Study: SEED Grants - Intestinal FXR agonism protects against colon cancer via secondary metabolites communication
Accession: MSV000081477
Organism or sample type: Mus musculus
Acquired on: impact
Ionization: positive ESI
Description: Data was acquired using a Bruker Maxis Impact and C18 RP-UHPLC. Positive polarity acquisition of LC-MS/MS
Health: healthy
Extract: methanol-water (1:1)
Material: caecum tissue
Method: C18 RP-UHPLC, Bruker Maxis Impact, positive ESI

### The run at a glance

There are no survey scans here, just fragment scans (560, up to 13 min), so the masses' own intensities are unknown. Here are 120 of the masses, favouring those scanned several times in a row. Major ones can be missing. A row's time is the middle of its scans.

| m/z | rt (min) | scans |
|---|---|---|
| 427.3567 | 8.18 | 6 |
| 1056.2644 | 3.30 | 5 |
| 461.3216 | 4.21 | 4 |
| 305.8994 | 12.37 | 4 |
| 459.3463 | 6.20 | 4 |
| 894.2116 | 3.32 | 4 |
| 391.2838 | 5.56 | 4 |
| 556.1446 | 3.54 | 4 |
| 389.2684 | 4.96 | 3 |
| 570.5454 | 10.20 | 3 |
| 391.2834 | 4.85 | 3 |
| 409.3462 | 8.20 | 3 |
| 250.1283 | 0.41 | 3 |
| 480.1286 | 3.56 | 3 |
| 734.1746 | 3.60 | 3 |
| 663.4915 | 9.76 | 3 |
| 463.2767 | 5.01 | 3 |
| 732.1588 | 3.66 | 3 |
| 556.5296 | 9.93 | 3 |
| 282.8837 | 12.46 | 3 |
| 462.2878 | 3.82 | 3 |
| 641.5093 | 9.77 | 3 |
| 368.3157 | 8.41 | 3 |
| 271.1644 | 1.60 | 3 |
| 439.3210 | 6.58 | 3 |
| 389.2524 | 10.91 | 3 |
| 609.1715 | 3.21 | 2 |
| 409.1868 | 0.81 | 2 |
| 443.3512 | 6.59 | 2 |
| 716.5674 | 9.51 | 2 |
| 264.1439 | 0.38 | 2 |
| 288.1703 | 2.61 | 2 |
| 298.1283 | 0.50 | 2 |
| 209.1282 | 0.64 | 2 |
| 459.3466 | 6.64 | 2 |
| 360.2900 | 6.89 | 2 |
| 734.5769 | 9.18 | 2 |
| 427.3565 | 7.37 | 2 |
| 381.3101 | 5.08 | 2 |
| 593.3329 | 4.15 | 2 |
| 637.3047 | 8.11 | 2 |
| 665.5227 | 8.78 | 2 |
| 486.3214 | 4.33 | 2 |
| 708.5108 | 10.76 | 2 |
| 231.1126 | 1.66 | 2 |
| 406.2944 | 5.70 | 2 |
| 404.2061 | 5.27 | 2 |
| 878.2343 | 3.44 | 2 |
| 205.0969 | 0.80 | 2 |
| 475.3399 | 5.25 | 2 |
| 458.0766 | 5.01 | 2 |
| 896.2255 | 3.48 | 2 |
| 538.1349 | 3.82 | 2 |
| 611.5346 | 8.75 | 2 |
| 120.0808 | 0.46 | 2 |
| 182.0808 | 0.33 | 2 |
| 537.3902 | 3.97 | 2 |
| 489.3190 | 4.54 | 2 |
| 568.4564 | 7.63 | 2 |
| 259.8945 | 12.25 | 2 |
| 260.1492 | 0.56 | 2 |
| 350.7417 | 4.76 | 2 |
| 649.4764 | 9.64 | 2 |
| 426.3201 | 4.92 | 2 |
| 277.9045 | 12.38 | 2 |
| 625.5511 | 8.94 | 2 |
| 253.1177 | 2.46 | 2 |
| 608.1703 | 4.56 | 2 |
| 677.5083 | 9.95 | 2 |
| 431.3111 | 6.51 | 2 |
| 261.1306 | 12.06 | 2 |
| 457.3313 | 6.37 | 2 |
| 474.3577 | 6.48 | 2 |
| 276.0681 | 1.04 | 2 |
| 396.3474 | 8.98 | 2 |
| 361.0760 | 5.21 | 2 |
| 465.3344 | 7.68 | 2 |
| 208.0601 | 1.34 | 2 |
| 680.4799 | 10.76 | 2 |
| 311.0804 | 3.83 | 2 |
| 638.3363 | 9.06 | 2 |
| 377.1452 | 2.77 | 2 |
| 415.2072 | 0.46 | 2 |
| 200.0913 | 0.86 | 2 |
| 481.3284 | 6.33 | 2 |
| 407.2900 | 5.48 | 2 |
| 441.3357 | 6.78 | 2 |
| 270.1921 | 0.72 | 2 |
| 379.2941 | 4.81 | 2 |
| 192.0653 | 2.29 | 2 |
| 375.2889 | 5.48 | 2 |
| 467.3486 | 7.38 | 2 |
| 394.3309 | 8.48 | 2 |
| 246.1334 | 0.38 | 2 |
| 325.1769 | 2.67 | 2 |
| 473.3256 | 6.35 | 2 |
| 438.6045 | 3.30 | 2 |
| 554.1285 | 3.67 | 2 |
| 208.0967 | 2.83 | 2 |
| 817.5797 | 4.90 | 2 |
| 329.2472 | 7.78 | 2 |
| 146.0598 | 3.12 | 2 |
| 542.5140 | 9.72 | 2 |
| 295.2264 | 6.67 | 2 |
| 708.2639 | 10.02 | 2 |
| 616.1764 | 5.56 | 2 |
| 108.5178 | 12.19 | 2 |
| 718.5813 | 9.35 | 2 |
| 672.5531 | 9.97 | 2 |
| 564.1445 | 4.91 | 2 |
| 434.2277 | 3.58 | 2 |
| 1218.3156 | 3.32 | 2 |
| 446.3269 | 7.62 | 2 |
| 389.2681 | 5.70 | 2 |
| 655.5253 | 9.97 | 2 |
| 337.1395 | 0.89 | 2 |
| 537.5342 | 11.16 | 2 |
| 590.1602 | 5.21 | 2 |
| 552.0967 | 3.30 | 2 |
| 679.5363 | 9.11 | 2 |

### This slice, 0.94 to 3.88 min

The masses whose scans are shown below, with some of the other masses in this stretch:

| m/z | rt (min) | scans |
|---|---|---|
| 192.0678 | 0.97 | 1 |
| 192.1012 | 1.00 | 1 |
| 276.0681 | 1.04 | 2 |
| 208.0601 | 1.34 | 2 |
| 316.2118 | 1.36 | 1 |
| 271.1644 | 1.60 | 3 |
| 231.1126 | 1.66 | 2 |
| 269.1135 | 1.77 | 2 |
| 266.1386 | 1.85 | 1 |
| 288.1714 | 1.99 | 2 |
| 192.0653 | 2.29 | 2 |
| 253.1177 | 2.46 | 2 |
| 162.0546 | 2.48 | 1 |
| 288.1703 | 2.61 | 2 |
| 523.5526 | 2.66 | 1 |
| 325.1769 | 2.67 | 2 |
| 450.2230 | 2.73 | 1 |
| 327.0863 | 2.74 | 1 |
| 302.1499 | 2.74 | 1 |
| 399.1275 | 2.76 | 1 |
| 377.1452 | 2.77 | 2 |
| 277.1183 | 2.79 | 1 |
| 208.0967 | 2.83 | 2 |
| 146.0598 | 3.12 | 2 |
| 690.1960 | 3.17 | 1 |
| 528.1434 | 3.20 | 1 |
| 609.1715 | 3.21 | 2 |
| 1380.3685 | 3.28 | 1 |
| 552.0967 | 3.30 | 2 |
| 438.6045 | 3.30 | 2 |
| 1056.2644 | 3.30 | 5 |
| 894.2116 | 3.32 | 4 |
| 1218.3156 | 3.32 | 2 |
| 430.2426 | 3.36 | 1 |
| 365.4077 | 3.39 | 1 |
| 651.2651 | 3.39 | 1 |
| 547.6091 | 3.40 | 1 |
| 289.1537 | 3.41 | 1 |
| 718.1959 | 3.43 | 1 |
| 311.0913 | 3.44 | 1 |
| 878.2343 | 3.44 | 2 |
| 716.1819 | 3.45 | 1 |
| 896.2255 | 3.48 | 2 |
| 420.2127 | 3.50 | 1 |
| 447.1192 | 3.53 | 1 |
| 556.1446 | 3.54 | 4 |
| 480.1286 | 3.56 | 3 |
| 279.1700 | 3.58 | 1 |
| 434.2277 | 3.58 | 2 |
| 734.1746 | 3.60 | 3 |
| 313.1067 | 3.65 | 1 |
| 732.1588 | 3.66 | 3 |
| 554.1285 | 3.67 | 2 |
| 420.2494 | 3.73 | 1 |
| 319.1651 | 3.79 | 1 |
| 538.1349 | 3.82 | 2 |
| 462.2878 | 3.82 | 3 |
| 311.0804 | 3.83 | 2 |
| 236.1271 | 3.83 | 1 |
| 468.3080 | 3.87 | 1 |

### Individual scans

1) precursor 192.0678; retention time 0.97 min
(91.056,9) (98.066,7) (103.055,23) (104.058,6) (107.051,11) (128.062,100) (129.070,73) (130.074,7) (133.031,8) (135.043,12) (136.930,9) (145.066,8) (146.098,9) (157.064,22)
Small ions: 129.070 C10H9+, 103.055 C8H7+.

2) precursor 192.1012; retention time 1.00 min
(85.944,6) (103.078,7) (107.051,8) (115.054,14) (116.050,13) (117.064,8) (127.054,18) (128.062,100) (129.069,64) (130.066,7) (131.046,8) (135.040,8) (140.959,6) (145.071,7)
The ion is C11H14NO2+.
Assigned peaks:
130.066 C9H8N+
129.069 C10H9+
128.062 C10H8+•
127.054 C10H7+
115.054 C9H7+

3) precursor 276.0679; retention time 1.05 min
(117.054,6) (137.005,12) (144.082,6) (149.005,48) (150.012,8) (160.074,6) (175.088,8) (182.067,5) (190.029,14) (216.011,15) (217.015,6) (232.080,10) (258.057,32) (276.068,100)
Ion C14H14NO3S+, likely [M+H]+ of C14H13NO3S; structure open. This scan alone may not settle the call.
Assigned peaks:
276.068 C14H14NO3S+ precursor
258.057 C14H12NO2S+
232.080 C13H14NOS+
216.011 C11H6NO2S+
149.005 C8H5OS+
144.082 C10H10N+
137.005 C7H5OS+
117.054 C5H9O3+

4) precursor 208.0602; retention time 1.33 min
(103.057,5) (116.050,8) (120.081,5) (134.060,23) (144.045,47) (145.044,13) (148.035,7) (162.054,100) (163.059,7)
The ion is C10H10NO4+. This ion alone may not settle the call.
Assigned peaks:
162.054 C9H8NO2+
144.045 C9H6NO+
134.060 C8H8NO+
120.081 C8H10N+
116.050 C8H6N+

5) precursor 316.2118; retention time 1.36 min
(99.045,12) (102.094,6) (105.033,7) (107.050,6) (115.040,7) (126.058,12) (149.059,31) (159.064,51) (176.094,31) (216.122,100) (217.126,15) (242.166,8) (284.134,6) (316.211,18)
[M+H]+ of C16H29NO5; best candidate, uncertain: COC(=O)CCC(=O)OCCN1C(C)(C)CC(O)CC1(C)C. This scan alone may not settle the call.
Chance of each structure for C16H29NO5 [M+H]+:
COC(=O)CCC(=O)OCCN1C(C)(C)CC(O)CC1(C)C (67%)
C=C(CC(=O)OC)OOCCN1C(C)(C)CC(O)CC1(C)C (3%)
not listed (30%)
Assigned peaks:
316.211 C16H30NO5+ precursor
216.122 C10H18NO4+
159.064 C7H11O4+
149.059 C9H9O2+
105.033 C7H5O+

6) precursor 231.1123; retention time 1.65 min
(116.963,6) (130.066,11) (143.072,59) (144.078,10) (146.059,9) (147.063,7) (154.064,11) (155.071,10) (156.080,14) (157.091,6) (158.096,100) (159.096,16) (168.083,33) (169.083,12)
Likely Tetrahydroharman-3-carboxylic acid, CC1NC(C(=O)O)Cc2c1[nH]c1ccccc21 (C13H14N2O2, [M+H]+). This scan alone may not settle the call.
Chance of each structure for C13H14N2O2 [M+H]+:
Tetrahydroharman-3-carboxylic acid, CC1NC(C(=O)O)Cc2c1[nH]c1ccccc21 (80%)
not listed (20%)
Assigned peaks:
158.096 C11H12N+
156.080 C11H10N+
154.064 C11H8N+
143.072 C10H9N+•

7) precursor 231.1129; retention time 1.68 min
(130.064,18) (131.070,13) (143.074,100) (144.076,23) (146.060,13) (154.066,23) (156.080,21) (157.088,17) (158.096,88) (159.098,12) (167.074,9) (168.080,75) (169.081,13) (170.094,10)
Tetrahydroharman-3-carboxylic acid, CC1NC(C(=O)O)Cc2c1[nH]c1ccccc21 or a close isomer (C13H14N2O2, [M+H]+).
Chance of each structure for C13H14N2O2 [M+H]+:
Tetrahydroharman-3-carboxylic acid, CC1NC(C(=O)O)Cc2c1[nH]c1ccccc21 (47%)
CC1c2c([nH]c3ccccc23)CNC1C(=O)O (4%)
not listed (49%)
Assigned peaks:
168.080 C12H10N+
158.096 C11H12N+
157.088 C11H11N+•
156.080 C11H10N+
146.060 C9H8NO+
143.074 C10H9N+•
130.064 C9H8N+

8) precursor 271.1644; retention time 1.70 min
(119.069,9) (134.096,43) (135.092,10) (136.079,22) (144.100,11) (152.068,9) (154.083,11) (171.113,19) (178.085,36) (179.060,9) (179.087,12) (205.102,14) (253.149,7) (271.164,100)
Tentative composition C13H23N2O4+. This scan alone may not settle the call.

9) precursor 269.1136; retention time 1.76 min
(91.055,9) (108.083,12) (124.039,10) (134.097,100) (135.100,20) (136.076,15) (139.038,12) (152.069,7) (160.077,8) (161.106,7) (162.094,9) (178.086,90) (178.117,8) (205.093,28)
The ion is C12H17N2O5+. This scan alone may not settle the call.
Assigned peaks:
178.086 C10H12NO2+
136.076 C8H10NO+
134.097 C9H12N+
124.039 C6H6NO2+

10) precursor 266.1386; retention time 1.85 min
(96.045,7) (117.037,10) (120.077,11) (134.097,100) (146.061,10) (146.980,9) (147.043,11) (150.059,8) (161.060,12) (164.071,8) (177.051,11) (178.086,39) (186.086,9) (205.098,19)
Tentative composition C14H20NO4+.
Assigned peaks:
178.086 C10H12NO2+
164.071 C9H10NO2+
161.060 C10H9O2+
147.043 C9H7O2+
134.097 C9H12N+
96.045 C5H6NO+

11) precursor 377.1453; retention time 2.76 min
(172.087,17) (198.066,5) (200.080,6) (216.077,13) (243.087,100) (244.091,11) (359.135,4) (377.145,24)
Putatively Riboflavin (C17H20N4O6, [M+H]+): Cc1cc2nc3c(=O)[nH]c(=O)nc-3n(CC(O)C(O)C(O)CO)c2cc1C.
Assigned peaks:
377.145 C17H21N4O6+ precursor
359.135 C17H19N4O5+
243.087 C12H11N4O2+
198.066 C11H8N3O+
172.087 C10H10N3+

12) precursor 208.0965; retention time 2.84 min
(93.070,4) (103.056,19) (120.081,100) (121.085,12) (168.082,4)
N-acetylphenylalanine, C11H13NO3, [M+H]+, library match (level 2). SMILES CC(=O)NC(Cc1ccccc1)C(=O)O.
Assigned peaks:
120.081 C8H10N+ phenylalanine immonium
93.070 C7H9+

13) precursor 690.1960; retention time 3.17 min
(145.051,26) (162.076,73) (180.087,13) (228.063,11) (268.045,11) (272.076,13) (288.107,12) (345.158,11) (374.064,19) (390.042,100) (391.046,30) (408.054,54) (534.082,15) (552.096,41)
Small ions: 145.051 C7H5N4+.

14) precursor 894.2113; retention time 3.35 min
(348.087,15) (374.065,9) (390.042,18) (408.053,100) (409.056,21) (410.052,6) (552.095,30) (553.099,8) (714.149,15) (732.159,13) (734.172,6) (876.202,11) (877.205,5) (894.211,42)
Precursor loses H2O to 876.202, C6H10O5 to 732.159, C6H12O6 to 714.149.

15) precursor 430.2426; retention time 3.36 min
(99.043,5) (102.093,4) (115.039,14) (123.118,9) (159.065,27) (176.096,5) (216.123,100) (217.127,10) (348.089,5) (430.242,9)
Tentative composition C21H36NO8+. This scan alone may not settle the call.
Assigned peaks:
430.242 C21H36NO8+ precursor
216.123 C10H18NO4+
159.065 C7H11O4+
123.118 C9H15+
115.039 C5H7O3+
99.043 C5H7O2+

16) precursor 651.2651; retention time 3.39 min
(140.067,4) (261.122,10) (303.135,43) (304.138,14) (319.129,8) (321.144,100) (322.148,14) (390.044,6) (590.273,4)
Tentative composition C33H39N4O10+.
Assigned peaks:
321.144 C16H21N2O5+
319.129 C16H19N2O5+
303.135 C16H19N2O4+

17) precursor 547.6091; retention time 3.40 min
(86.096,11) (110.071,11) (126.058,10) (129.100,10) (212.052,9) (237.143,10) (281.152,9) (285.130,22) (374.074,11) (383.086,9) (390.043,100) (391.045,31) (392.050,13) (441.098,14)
Small ions: 110.071 C5H8N3+, 86.096 C5H12N+.

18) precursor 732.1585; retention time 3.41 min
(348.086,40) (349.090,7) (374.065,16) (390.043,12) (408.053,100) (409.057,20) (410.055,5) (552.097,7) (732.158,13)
Precursor loses C12H20O10 to 408.053. Ranked ion formulas (unconfirmed): C27H35NNaO21+, score 0.31.

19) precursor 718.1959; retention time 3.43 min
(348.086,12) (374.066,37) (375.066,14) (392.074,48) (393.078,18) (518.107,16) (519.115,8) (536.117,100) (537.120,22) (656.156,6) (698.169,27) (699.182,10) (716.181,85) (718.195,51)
Ranked ion formulas (unconfirmed): C33H36NO17+, score 0.80. Under C33H36NO17+: fragment formulas: 536.117 C27H22NO11+, 519.115 C24H23O13+, 374.066 C21H12NO6+, 348.086 C20H14NO5+.

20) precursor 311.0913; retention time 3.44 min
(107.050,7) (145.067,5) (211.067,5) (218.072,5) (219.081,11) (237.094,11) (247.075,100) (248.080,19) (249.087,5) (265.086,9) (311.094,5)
The ion is C18H15O5+. This scan alone may not settle the call.
Assigned peaks:
311.094 C18H15O5+ precursor
265.086 C17H13O3+
247.075 C17H11O2+
219.081 C16H11O+

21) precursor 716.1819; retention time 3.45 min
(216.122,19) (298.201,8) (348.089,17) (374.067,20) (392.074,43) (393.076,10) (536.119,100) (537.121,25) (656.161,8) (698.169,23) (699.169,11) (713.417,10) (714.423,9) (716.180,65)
Precursor loses C6H12O6 to 536.119. Ranked ion formulas (unconfirmed): C33H34NO17+, score 0.84. Under C33H34NO17+: assigned ions: 698.169 C33H32NO16+, 656.161 C31H30NO15+, 536.119 C27H22NO11+, 374.067 C21H12NO6+, 216.122 C10H18NO4+.

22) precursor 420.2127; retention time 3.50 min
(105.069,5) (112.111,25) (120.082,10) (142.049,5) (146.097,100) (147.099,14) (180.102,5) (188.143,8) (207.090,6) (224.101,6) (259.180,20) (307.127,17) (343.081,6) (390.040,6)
Small ions: 146.097 C10H12N+, 142.049 C6H8NO3+.

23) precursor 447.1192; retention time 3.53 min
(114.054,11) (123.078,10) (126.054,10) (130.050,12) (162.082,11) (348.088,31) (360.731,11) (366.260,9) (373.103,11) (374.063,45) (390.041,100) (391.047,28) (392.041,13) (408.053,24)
Small ions: 130.050 C5H8NO3+.

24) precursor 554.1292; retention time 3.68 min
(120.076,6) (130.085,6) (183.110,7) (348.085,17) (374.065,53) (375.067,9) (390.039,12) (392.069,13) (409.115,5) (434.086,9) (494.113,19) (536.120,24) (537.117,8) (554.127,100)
Precursor loses H2O to 536.120, C6H12O6 to 374.065.

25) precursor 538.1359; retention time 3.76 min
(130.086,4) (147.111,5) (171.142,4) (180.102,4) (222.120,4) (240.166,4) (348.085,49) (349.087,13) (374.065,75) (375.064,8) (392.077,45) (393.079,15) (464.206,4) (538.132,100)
Precursor loses C6H10O4 to 392.077. Small ions: 130.086 C6H12NO2+.

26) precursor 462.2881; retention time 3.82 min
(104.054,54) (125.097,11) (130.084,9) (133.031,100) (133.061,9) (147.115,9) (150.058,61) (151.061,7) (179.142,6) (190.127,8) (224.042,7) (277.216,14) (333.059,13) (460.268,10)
Tentative composition C23H44NO6S+. This scan alone may not settle the call.

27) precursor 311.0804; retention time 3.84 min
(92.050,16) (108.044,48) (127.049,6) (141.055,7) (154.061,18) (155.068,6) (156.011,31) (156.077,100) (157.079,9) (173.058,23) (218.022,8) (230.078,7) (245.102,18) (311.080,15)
Likely Sulfadimethoxine, COc1cc(NS(=O)(=O)c2ccc(N)cc2)nc(OC)n1 (C12H14N4O4S, [M+H]+). Class: Benzene and substituted derivatives.
Chance of each structure for C12H14N4O4S [M+H]+:
Sulfadimethoxine, COc1cc(NS(=O)(=O)c2ccc(N)cc2)nc(OC)n1 (78%)
sulphamoprine, COc1cc(OC)nc(NS(=O)(=O)c2ccc(N)cc2)n1 (9%)
Sulfadoxine, COc1ncnc(NS(=O)(=O)c2ccc(N)cc2)c1OC (5%)
not listed (8%)
Assigned peaks:
311.080 C12H15N4O4S+ precursor
245.102 C12H13N4O2+
173.058 C9H7N3O+•
156.077 C6H10N3O2+
156.011 C6H6NO2S+
154.061 C6H8N3O2+
141.055 C7H9O3+
127.049 C5H7N2O2+
108.044 C6H6NO+
92.050 C6H6N+

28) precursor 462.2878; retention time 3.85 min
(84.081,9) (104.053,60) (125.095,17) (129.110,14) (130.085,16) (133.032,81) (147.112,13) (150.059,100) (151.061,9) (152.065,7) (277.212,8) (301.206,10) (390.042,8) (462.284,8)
Tentative composition C23H44NO6S+.
Assigned peaks:
462.284 C23H44NO6S+ precursor
150.059 C5H12NO2S+
133.032 C5H9O2S+
104.053 C4H10NS+
84.081 C5H10N+

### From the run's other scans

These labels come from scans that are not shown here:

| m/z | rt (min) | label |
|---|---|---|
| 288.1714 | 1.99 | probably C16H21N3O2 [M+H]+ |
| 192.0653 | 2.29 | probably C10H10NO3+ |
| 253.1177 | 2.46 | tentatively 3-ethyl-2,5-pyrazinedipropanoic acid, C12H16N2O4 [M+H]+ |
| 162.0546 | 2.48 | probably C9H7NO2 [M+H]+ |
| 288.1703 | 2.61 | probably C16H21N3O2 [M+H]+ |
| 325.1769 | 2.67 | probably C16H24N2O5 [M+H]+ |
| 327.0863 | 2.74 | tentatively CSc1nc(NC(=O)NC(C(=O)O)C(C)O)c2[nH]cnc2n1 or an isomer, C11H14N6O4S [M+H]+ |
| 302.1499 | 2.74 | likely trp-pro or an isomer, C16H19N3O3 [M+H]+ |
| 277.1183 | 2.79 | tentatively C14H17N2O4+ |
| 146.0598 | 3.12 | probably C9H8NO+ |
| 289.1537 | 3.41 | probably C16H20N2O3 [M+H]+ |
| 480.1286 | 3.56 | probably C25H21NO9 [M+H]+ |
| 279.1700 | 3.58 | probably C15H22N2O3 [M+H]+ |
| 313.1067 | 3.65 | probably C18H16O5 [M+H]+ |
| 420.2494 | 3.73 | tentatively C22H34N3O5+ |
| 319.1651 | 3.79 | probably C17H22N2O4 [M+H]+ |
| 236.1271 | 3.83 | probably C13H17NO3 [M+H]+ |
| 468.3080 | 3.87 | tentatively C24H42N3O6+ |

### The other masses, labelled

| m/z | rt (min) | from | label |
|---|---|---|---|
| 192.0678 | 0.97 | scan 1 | not assigned |
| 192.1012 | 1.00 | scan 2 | C11H14NO2+ |
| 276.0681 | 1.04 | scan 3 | probably C14H13NO3S [M+H]+ |
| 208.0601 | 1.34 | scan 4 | probably C10H10NO4+ |
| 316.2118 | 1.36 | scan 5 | tentatively COC(=O)CCC(=O)OCCN1C(C)(C)CC(O)CC1(C)C, C16H29NO5 [M+H]+, usually a lab contaminant |
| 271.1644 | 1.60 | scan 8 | tentatively C13H23N2O4+ |
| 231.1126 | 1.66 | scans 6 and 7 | likely Tetrahydroharman-3-carboxylic acid, C13H14N2O2 [M+H]+ |
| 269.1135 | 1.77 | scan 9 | probably C12H17N2O5+ |
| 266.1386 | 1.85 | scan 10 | tentatively C14H20NO4+ |
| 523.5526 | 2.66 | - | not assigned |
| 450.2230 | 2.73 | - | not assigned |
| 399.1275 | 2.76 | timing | probably [M+Na]+ of the molecule that gives 377.1452 (putatively Riboflavin) |
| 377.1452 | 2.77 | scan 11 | putatively Riboflavin, C17H20N4O6 [M+H]+ |
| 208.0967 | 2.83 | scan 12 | putatively N-acetylphenylalanine, C11H13NO3 [M+H]+ |
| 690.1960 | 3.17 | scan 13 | not assigned |
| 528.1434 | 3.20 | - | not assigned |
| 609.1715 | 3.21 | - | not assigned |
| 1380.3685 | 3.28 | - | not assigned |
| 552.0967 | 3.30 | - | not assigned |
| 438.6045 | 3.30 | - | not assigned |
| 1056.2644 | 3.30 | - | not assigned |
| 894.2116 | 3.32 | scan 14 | not assigned |
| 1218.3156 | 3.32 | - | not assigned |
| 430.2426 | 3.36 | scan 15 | tentatively C21H36NO8+ |
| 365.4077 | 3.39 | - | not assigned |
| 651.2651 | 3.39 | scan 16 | tentatively C33H39N4O10+ |
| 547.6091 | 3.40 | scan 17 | not assigned |
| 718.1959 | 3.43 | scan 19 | not assigned |
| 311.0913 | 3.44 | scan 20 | probably C18H15O5+ |
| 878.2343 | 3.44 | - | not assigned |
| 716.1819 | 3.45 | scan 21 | not assigned |
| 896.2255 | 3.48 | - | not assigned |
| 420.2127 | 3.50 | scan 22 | not assigned |
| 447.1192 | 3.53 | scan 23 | not assigned |
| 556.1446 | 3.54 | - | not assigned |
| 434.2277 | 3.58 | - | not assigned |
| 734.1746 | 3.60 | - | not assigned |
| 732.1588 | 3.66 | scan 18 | not assigned |
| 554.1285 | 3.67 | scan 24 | not assigned |
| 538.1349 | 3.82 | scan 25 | not assigned |
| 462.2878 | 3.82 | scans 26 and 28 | tentatively C23H44NO6S+ |
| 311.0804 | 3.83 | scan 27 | likely Sulfadimethoxine, C12H14N4O4S [M+H]+, often an added standard |

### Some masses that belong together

- At 2.77 min, 2 masses probably come from one molecule, putatively Riboflavin (C17H20N4O6): 377.1452 [M+H]+ and 399.1275 [M+Na]+.